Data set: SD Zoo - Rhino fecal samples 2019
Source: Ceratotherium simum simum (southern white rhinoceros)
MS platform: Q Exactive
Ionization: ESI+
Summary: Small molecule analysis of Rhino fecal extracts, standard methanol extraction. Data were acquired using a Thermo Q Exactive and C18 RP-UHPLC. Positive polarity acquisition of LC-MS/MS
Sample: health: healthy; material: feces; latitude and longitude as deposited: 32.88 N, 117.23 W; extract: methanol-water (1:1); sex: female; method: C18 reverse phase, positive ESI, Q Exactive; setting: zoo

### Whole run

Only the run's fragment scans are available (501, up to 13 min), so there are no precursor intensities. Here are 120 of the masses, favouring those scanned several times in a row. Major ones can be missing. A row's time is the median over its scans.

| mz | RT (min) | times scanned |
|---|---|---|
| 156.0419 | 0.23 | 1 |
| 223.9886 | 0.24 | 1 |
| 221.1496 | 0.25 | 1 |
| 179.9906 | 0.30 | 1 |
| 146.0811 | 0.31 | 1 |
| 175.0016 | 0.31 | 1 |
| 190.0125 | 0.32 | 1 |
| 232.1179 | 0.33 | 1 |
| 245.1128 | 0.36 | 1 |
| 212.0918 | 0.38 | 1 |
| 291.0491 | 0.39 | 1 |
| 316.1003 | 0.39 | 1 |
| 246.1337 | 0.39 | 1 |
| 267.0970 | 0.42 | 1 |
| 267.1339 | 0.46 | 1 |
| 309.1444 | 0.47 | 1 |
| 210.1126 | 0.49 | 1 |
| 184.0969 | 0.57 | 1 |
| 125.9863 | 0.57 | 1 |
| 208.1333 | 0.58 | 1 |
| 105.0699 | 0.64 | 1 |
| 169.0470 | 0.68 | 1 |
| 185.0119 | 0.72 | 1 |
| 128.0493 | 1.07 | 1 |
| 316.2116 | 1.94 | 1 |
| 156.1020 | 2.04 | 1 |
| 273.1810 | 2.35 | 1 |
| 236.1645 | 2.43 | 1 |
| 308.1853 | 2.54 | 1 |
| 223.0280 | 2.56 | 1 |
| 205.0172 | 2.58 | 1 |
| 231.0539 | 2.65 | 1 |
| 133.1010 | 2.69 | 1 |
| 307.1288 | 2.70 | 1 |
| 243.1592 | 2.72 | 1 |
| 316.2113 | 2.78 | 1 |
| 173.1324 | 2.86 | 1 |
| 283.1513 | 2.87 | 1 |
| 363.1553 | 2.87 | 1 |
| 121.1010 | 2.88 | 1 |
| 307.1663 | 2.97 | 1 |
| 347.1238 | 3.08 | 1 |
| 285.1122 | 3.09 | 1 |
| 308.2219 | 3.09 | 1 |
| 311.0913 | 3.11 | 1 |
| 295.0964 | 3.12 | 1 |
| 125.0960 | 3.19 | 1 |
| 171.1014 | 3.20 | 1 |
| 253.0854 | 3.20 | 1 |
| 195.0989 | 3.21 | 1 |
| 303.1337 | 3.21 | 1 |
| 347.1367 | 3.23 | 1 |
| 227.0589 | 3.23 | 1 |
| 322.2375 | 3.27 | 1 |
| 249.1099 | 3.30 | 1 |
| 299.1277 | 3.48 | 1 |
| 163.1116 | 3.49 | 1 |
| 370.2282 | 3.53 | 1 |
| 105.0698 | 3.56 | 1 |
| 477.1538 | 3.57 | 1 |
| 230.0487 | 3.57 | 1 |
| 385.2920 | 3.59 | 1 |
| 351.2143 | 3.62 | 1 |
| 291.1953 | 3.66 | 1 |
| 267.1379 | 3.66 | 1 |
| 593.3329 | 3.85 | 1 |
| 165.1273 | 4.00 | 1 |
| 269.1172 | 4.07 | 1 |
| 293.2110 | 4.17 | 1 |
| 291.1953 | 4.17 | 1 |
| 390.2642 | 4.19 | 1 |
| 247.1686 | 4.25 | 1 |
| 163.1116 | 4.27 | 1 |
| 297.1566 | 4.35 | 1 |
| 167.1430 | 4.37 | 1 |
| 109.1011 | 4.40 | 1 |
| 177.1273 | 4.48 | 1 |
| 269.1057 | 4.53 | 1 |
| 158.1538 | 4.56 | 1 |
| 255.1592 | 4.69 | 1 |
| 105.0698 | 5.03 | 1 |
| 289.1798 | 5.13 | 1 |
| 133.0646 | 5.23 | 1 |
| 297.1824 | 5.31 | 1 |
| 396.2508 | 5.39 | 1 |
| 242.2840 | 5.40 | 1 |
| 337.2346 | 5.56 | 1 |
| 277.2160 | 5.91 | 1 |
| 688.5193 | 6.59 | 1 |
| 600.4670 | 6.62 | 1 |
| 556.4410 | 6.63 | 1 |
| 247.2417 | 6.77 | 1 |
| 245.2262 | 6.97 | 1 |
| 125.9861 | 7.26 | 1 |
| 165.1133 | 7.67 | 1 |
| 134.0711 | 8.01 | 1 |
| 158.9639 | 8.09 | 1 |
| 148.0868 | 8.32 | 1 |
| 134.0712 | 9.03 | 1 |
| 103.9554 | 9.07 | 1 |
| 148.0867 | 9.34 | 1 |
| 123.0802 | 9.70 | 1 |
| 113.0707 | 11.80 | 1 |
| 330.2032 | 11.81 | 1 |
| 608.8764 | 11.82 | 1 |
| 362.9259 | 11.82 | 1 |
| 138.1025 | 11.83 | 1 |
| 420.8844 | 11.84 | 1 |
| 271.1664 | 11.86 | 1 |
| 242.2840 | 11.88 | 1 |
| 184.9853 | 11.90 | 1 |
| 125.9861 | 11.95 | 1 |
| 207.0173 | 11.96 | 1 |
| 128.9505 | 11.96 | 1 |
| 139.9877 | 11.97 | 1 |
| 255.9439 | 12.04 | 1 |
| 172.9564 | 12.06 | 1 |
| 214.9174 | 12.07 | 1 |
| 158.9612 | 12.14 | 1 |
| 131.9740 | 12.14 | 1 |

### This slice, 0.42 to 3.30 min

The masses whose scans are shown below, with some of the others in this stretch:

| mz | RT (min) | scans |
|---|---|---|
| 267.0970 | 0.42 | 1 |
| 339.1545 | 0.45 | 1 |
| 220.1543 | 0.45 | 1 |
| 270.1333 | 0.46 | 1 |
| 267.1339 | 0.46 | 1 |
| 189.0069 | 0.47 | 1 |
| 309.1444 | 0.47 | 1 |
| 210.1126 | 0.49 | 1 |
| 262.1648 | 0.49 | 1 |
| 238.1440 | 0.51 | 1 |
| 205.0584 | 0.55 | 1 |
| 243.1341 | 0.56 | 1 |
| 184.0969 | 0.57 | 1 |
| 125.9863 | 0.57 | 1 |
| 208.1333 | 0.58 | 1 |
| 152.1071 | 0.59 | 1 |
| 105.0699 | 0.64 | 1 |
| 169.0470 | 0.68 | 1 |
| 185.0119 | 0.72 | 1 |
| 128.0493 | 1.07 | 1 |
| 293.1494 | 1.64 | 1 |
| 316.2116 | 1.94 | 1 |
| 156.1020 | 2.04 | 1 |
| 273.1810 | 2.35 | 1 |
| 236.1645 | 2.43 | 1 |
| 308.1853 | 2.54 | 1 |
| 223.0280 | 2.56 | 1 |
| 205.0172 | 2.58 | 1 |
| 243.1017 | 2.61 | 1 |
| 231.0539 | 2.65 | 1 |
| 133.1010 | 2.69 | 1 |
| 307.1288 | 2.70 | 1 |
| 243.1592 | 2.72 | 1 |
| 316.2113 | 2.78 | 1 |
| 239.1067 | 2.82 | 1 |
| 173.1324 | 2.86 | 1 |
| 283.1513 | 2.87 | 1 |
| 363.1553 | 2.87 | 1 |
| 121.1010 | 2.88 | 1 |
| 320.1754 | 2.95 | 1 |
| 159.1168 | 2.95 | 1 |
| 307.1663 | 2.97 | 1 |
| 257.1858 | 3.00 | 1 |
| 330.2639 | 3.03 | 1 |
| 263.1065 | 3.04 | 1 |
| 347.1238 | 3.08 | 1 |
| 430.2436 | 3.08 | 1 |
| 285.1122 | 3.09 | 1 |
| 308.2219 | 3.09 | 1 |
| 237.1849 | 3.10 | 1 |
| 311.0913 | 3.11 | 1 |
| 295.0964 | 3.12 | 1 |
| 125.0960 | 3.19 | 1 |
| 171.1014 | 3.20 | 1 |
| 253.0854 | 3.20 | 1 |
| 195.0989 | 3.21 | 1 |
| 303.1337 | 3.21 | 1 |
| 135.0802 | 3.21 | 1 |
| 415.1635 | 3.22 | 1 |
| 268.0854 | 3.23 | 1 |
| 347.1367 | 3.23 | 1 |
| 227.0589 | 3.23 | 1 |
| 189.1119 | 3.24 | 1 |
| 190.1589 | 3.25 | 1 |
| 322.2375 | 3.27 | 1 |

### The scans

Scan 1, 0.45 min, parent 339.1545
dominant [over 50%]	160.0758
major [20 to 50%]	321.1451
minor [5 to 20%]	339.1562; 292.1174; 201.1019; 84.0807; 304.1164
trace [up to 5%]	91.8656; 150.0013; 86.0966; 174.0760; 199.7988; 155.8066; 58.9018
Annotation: Assigned product ions: 321.1451 C16H21N2O5+, 292.1174 C15H18NO5+, 201.1019 C12H13N2O+, 160.0758 C10H10NO+, 86.0966 C5H12N+, 84.0807 C5H10N+. Ion C16H23N2O6+, likely [M+H]+ of C16H22N2O6; structure open. Estimated probability 0.97.
Chance of each structure for C16H22N2O6 [M+H]+:
- 0.11 Oc1ccc2[nH]cc(CCNCC3(O)OCC(O)C(O)C3O)c2c1
- 0.04 OCC1OC(O)C(NCCc2c[nH]c3ccc(O)cc23)C(O)C1O (in silico)
- 0.04 OCC1OC(NCCc2c[nH]c3ccc(O)cc23)C(O)C(O)C1O (in silico)
- 0.81 none of these

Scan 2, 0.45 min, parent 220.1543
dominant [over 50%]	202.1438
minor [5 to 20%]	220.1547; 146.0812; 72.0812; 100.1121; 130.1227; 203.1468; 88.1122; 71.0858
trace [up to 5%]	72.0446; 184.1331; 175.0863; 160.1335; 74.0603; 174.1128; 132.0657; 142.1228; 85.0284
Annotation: Fragment formulas: 202.1438 C10H20NO3+, 130.1227 C7H16NO+, 100.1121 C6H14N+, 71.0858 C5H11+. Level 3: related to the [M+H]+ ion of a known compound, CCCC(C)NC(C=O)C(O)C(O)C(O)CO, with -CH2O (-30.0106 Da). Ion C10H22NO4+, neutral C10H21NO4. The scaffold is a hypothesis.

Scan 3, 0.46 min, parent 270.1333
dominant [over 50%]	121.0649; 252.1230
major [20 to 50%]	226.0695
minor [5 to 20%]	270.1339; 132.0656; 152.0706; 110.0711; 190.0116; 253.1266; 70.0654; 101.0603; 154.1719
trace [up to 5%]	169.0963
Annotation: Assigned product ions: 252.1230 C13H18NO4+, 152.0706 C8H10NO2+, 132.0656 C5H10NO3+, 121.0649 C8H9O+, 101.0603 C5H9O2+, 70.0654 C4H8N+. Ion C13H20NO5+, likely [M+H]+ of C13H19NO5; structure open. Estimated probability 0.95.

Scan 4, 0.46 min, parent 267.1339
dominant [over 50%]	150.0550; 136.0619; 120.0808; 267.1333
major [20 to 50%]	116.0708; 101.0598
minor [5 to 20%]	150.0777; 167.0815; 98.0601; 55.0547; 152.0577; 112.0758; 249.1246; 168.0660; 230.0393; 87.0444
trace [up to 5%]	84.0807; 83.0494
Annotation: Tentative composition C13H19N2O4+. Another ion of the same compound would help confirm this. Estimated probability 0.85.

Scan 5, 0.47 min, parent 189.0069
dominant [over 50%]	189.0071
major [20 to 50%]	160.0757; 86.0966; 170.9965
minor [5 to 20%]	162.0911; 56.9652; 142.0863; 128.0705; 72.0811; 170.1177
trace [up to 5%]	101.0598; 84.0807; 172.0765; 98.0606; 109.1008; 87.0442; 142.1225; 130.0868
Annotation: Mass differences fit H2O to 170.9965, C5H8O4 to 56.9652.

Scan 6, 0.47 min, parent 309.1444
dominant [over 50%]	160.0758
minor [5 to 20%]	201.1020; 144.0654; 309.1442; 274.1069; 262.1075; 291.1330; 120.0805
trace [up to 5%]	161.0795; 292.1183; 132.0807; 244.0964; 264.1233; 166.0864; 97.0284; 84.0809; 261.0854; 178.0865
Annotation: Assigned ions: 274.1069 C15H16NO4+, 201.1020 C12H13N2O+, 160.0758 C10H10NO+, 144.0654 C6H10NO3+. Ion C15H21N2O5+, likely [M+H]+ of C15H20N2O5; structure open. Estimated probability 0.97. Likely class: Indoles and derivatives.

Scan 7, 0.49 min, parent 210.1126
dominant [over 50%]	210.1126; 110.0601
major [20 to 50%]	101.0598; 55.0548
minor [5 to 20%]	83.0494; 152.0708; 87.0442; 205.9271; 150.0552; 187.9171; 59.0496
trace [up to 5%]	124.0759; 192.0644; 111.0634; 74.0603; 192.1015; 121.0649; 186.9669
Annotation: Fragments: 110.0601 C6H8NO+, 101.0598 C5H9O2+, 55.0548 C4H7+. Composition C11H16NO3+; not identified further. Estimated probability 0.99.
Chance of each structure for C11H15NO3 [M+H]+:
- 0.06 5-(4-methyl-2-oxo-1-pyridinyl)pentanoic acid, Cc1ccn(CCCCC(=O)O)c(=O)c1
- 0.04 5-(3-methyl-2-oxo-1-pyridinyl)pentanoic acid, Cc1cccn(CCCCC(=O)O)c1=O
- 0.90 none of these

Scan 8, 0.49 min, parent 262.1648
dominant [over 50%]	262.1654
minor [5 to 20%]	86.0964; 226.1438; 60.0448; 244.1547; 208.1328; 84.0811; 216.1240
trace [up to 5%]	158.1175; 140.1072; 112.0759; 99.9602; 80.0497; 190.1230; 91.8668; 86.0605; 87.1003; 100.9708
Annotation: Assigned product ions: 226.1438 C12H20NO3+, 86.0964 C5H12N+. Ion C12H24NO5+, likely [M+H]+ of C12H23NO5; structure open. Estimated probability 0.93.

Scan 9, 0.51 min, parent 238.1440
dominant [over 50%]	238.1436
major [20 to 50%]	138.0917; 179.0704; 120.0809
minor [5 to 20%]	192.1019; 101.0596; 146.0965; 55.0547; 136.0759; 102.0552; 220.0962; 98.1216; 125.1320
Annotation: Fragment formulas: 192.1019 C11H14NO2+, 179.0704 C10H11O3+, 138.0917 C8H12NO+, 120.0809 C8H10N+. Composition C13H20NO3+; not identified further. Estimated probability 0.99.
Chance of each structure for C13H19NO3 [M+H]+:
- 0.38 7-Angelylretronecine, CC=C(C)C(=O)OC1CCN2CC=C(CO)C12
- 0.07 CC=C(C)C(=O)OCC1=CCN2CCC(O)C12
- 0.06 CC=C(C)C(=O)OCC1=CCN2CC(O)CC12
- 0.05 CC=C(C)C(=O)OC1CC2C(CO)=CCN2C1
- 0.44 none of these

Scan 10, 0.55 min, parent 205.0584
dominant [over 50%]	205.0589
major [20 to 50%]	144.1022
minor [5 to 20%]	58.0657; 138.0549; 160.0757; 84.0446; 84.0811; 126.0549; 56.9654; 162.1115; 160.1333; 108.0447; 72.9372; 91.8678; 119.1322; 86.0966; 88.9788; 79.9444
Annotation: Composition C8H10N2NaO3+; not identified further. Another ion of the same compound would help confirm this.

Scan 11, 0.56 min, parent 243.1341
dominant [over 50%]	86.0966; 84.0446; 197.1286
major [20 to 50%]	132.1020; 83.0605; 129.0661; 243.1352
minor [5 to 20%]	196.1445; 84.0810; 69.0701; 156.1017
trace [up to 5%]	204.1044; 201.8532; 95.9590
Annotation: Fragments: 197.1286 C10H17N2O2+, 132.1020 C6H14NO2+, 86.0966 C5H12N+, 84.0446 C4H6NO+. Ion C11H19N2O4+, likely [M+H]+ of C11H18N2O4; structure open. Estimated probability 0.81. Likely class: Carboxylic acids and derivatives.
Chance of each structure for C11H18N2O4 [M+H]+:
- 0.07 3-(5-butan-2-yl-3,6-dioxopiperazin-2-yl)propanoic acid, CCC(C)C1NC(=O)C(CCC(=O)O)NC1=O
- 0.06 PyroglutamylIsoleucine, CCC(C)C(NC(=O)C1CCC(=O)N1)C(=O)O
- 0.05 Pyroglutamylleucine, CC(C)CC(NC(=O)C1CCC(=O)N1)C(=O)O
- 0.82 none of these

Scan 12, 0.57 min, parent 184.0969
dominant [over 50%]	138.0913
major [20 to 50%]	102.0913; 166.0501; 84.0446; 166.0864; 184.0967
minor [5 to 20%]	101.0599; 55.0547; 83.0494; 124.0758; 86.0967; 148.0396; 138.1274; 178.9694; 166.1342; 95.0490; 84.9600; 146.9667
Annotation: Assigned ions: 138.0913 C8H12NO+, 102.0913 C5H12NO+, 84.0446 C4H6NO+. Composition C9H14NO3+; not identified further. Estimated probability 1.00.

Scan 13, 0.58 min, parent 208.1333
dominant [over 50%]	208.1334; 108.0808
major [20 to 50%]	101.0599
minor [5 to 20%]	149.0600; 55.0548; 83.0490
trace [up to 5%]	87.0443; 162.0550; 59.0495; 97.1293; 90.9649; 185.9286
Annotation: Fragment formulas: 149.0600 C9H9O2+, 108.0808 C7H10N+, 101.0599 C5H9O2+. Composition C12H18NO2+; not identified further. Estimated probability 1.00.

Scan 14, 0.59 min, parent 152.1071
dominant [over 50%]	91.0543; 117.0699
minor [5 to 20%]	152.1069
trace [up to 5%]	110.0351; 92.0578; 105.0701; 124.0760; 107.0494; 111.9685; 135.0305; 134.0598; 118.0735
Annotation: Peaks explained: 117.0699 C9H9+, 91.0543 C7H7+. Composition C9H14NO+; not identified further. Estimated probability 1.00. Likely class: Benzene and substituted derivatives.

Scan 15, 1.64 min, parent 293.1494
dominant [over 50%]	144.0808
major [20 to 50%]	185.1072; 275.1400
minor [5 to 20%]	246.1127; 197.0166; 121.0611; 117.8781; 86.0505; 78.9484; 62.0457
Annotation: Mass differences fit H2O to 275.1400. Fragment formulas: 246.1127 C14H16NO3+, 185.1072 C12H13N2+, 144.0808 C10H10N+. Ion C15H21N2O4+, likely [M+H]+ of C15H20N2O4; structure open. Estimated probability 0.79.
Chance of each structure for C15H20N2O4 [M+H]+:
- 0.08 2-[2-(1H-indol-3-yl)ethylamino]oxane-3,4,5-triol, OC1COC(NCCc2c[nH]c3ccccc23)C(O)C1O
- 0.08 OCC(O)C(O)C(O)C1NCCc2c1[nH]c1ccccc21 (in silico)
- 0.84 none of these

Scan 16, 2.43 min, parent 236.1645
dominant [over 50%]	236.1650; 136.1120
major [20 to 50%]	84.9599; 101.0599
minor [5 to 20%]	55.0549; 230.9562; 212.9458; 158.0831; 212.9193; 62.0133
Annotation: Composition C14H22NO2+; not identified further. This scan alone may not settle the call. Estimated probability 0.98.

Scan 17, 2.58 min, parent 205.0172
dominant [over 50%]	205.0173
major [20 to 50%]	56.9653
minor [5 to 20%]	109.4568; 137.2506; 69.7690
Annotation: Reads as calcium adduct ion (CaC9H9O3+). This scan alone may not settle the call. Estimated probability 0.85.

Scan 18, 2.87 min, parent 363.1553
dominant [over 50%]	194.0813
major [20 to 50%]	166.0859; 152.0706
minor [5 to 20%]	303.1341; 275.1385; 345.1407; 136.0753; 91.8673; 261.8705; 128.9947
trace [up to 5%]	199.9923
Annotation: Assigned product ions: 303.1341 C16H19N2O4+, 275.1385 C15H19N2O3+, 194.0813 C10H12NO3+, 166.0859 C9H12NO2+, 152.0706 C8H10NO2+, 136.0753 C8H10NO+. Tentative composition C18H23N2O6+. Estimated probability 0.50.

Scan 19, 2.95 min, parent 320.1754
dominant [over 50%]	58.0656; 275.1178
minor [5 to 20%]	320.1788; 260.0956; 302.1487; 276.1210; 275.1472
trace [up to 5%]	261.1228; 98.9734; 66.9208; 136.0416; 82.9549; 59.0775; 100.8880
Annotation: Mass differences fit C2H7N to 275.1178. Peaks explained: 275.1178 C18H15N2O+, 58.0656 C3H8N+. Ion C20H22N3O+, likely [M+H]+ of C20H21N3O; structure open. Estimated probability 0.86.

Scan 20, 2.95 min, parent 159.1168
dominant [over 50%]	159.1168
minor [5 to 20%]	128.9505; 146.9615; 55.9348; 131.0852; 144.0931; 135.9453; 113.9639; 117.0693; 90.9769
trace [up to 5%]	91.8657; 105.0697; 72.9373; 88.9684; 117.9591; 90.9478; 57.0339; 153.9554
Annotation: Mass differences fit C2H4 to 131.0852, C3H6 to 117.0693. Composition C12H15+; not identified further. This scan alone may not settle the call.

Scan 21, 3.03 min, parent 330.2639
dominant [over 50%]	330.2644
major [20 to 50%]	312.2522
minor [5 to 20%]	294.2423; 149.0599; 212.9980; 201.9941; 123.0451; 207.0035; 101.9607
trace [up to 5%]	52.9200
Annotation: Mass differences fit 2 H2O to 294.2423. Peaks explained: 294.2423 C18H32NO2+, 149.0599 C9H9O2+. Composition C18H36NO4+; not identified further.

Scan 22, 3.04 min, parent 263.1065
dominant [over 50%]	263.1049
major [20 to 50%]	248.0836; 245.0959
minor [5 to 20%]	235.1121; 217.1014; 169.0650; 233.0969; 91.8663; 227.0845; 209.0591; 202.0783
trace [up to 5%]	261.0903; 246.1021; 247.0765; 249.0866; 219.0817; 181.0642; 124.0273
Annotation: Mass differences fit H2O to 245.0959, CO to 235.1121, CH2O to 233.0969, CH2O2 to 217.1014. Formula candidates: C18H15O2+, score 0.96. Under C18H15O2+: peaks explained: 245.0959 C18H13O+, 235.1121 C17H15O+, 217.1014 C17H13+, 169.0650 C12H9O+.

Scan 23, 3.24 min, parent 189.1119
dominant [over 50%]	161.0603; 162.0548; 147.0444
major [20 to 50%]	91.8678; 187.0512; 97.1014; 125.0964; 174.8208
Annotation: Mass differences fit CH2O2 + H2O to 125.0964. Composition C9H17O4+; not identified further. This scan alone may not settle the call.

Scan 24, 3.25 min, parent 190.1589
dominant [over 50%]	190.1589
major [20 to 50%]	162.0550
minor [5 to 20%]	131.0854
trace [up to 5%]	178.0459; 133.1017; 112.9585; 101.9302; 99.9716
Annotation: Mass differences fit C3H9N to 131.0854. Tentative composition C13H20N+. This scan alone may not settle the call.

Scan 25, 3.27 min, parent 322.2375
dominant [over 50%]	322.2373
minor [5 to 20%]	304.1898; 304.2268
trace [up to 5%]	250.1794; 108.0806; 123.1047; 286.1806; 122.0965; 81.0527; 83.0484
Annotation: Mass differences fit H2O to 304.2268. Fragments: 304.2268 C19H30NO2+, 250.1794 C15H24NO2+, 108.0806 C7H10N+. Tentative composition C19H32NO3+. Estimated probability 0.84.
Chance of each structure for C19H31NO3 [M+H]+:
- 0.09 CCCCCCCCC1CCC(O)c2[nH]c(C)c(OC)c(=O)c21
- 0.05 CCCCCCCCC1CCCc2[nH]c(CO)c(OC)c(=O)c21
- 0.86 none of these

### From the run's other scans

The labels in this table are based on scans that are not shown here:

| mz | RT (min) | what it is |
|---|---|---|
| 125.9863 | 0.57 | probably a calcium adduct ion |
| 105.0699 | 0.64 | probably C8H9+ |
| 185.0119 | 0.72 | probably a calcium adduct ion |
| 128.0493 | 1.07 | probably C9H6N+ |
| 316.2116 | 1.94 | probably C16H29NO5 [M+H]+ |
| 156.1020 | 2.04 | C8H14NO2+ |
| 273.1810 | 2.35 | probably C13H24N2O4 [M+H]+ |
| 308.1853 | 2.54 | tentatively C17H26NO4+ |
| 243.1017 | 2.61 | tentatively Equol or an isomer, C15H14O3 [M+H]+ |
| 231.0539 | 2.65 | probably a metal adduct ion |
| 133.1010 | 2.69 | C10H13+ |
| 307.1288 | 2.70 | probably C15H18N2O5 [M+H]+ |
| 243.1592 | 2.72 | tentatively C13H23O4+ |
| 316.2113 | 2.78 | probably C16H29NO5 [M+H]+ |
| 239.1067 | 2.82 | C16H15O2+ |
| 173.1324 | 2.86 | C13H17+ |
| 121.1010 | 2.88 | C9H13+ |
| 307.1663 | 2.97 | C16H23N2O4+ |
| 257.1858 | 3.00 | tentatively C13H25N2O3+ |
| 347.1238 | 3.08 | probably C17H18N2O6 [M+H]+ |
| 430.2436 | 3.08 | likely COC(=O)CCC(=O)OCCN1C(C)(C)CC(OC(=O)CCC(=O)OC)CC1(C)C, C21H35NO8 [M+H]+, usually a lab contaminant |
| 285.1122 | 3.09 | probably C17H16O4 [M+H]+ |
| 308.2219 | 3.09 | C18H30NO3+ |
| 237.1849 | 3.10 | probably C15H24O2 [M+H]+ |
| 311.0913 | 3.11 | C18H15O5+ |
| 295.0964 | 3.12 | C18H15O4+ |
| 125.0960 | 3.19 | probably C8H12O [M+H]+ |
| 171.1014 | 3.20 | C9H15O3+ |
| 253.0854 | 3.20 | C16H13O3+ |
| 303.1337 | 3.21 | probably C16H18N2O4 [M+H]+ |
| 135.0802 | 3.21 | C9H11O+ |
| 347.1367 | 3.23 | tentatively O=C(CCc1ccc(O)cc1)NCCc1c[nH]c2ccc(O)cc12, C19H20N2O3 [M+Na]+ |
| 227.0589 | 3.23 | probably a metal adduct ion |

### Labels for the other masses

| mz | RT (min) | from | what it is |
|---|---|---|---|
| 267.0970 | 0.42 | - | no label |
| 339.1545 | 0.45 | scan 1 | probably C16H22N2O6 [M+H]+ |
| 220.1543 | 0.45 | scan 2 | probably C10H21NO4 [M+H]+ |
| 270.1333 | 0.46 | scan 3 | probably C13H19NO5 [M+H]+ |
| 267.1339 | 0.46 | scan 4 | tentatively C13H19N2O4+ |
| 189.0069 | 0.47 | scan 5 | no label |
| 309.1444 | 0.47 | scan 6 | probably C15H20N2O5 [M+H]+ |
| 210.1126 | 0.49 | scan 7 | C11H16NO3+ |
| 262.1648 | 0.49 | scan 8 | probably C12H23NO5 [M+H]+ |
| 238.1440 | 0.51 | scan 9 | C13H20NO3+ |
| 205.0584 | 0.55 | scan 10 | probably C8H10N2NaO3+ |
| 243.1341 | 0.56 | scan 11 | probably C11H18N2O4 [M+H]+ |
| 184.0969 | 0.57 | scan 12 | C9H14NO3+ |
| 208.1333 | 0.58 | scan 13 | C12H18NO2+ |
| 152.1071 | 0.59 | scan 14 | C9H14NO+ |
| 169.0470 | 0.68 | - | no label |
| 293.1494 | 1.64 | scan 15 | probably C15H20N2O4 [M+H]+ |
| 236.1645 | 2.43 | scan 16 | probably C14H22NO2+ |
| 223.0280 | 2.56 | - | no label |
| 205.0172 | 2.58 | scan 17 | probably a calcium adduct ion |
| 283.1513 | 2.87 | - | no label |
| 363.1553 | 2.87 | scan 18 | tentatively C18H23N2O6+ |
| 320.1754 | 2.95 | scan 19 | probably C20H21N3O [M+H]+ |
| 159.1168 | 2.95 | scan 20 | probably C12H15+ |
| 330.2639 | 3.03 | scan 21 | probably C18H36NO4+ |
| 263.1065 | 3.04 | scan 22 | no label |
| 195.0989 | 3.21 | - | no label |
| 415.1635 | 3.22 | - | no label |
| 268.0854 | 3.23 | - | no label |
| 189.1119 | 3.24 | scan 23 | probably C9H17O4+ |
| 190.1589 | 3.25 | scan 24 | tentatively C13H20N+ |
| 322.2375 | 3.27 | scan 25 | tentatively C19H32NO3+ |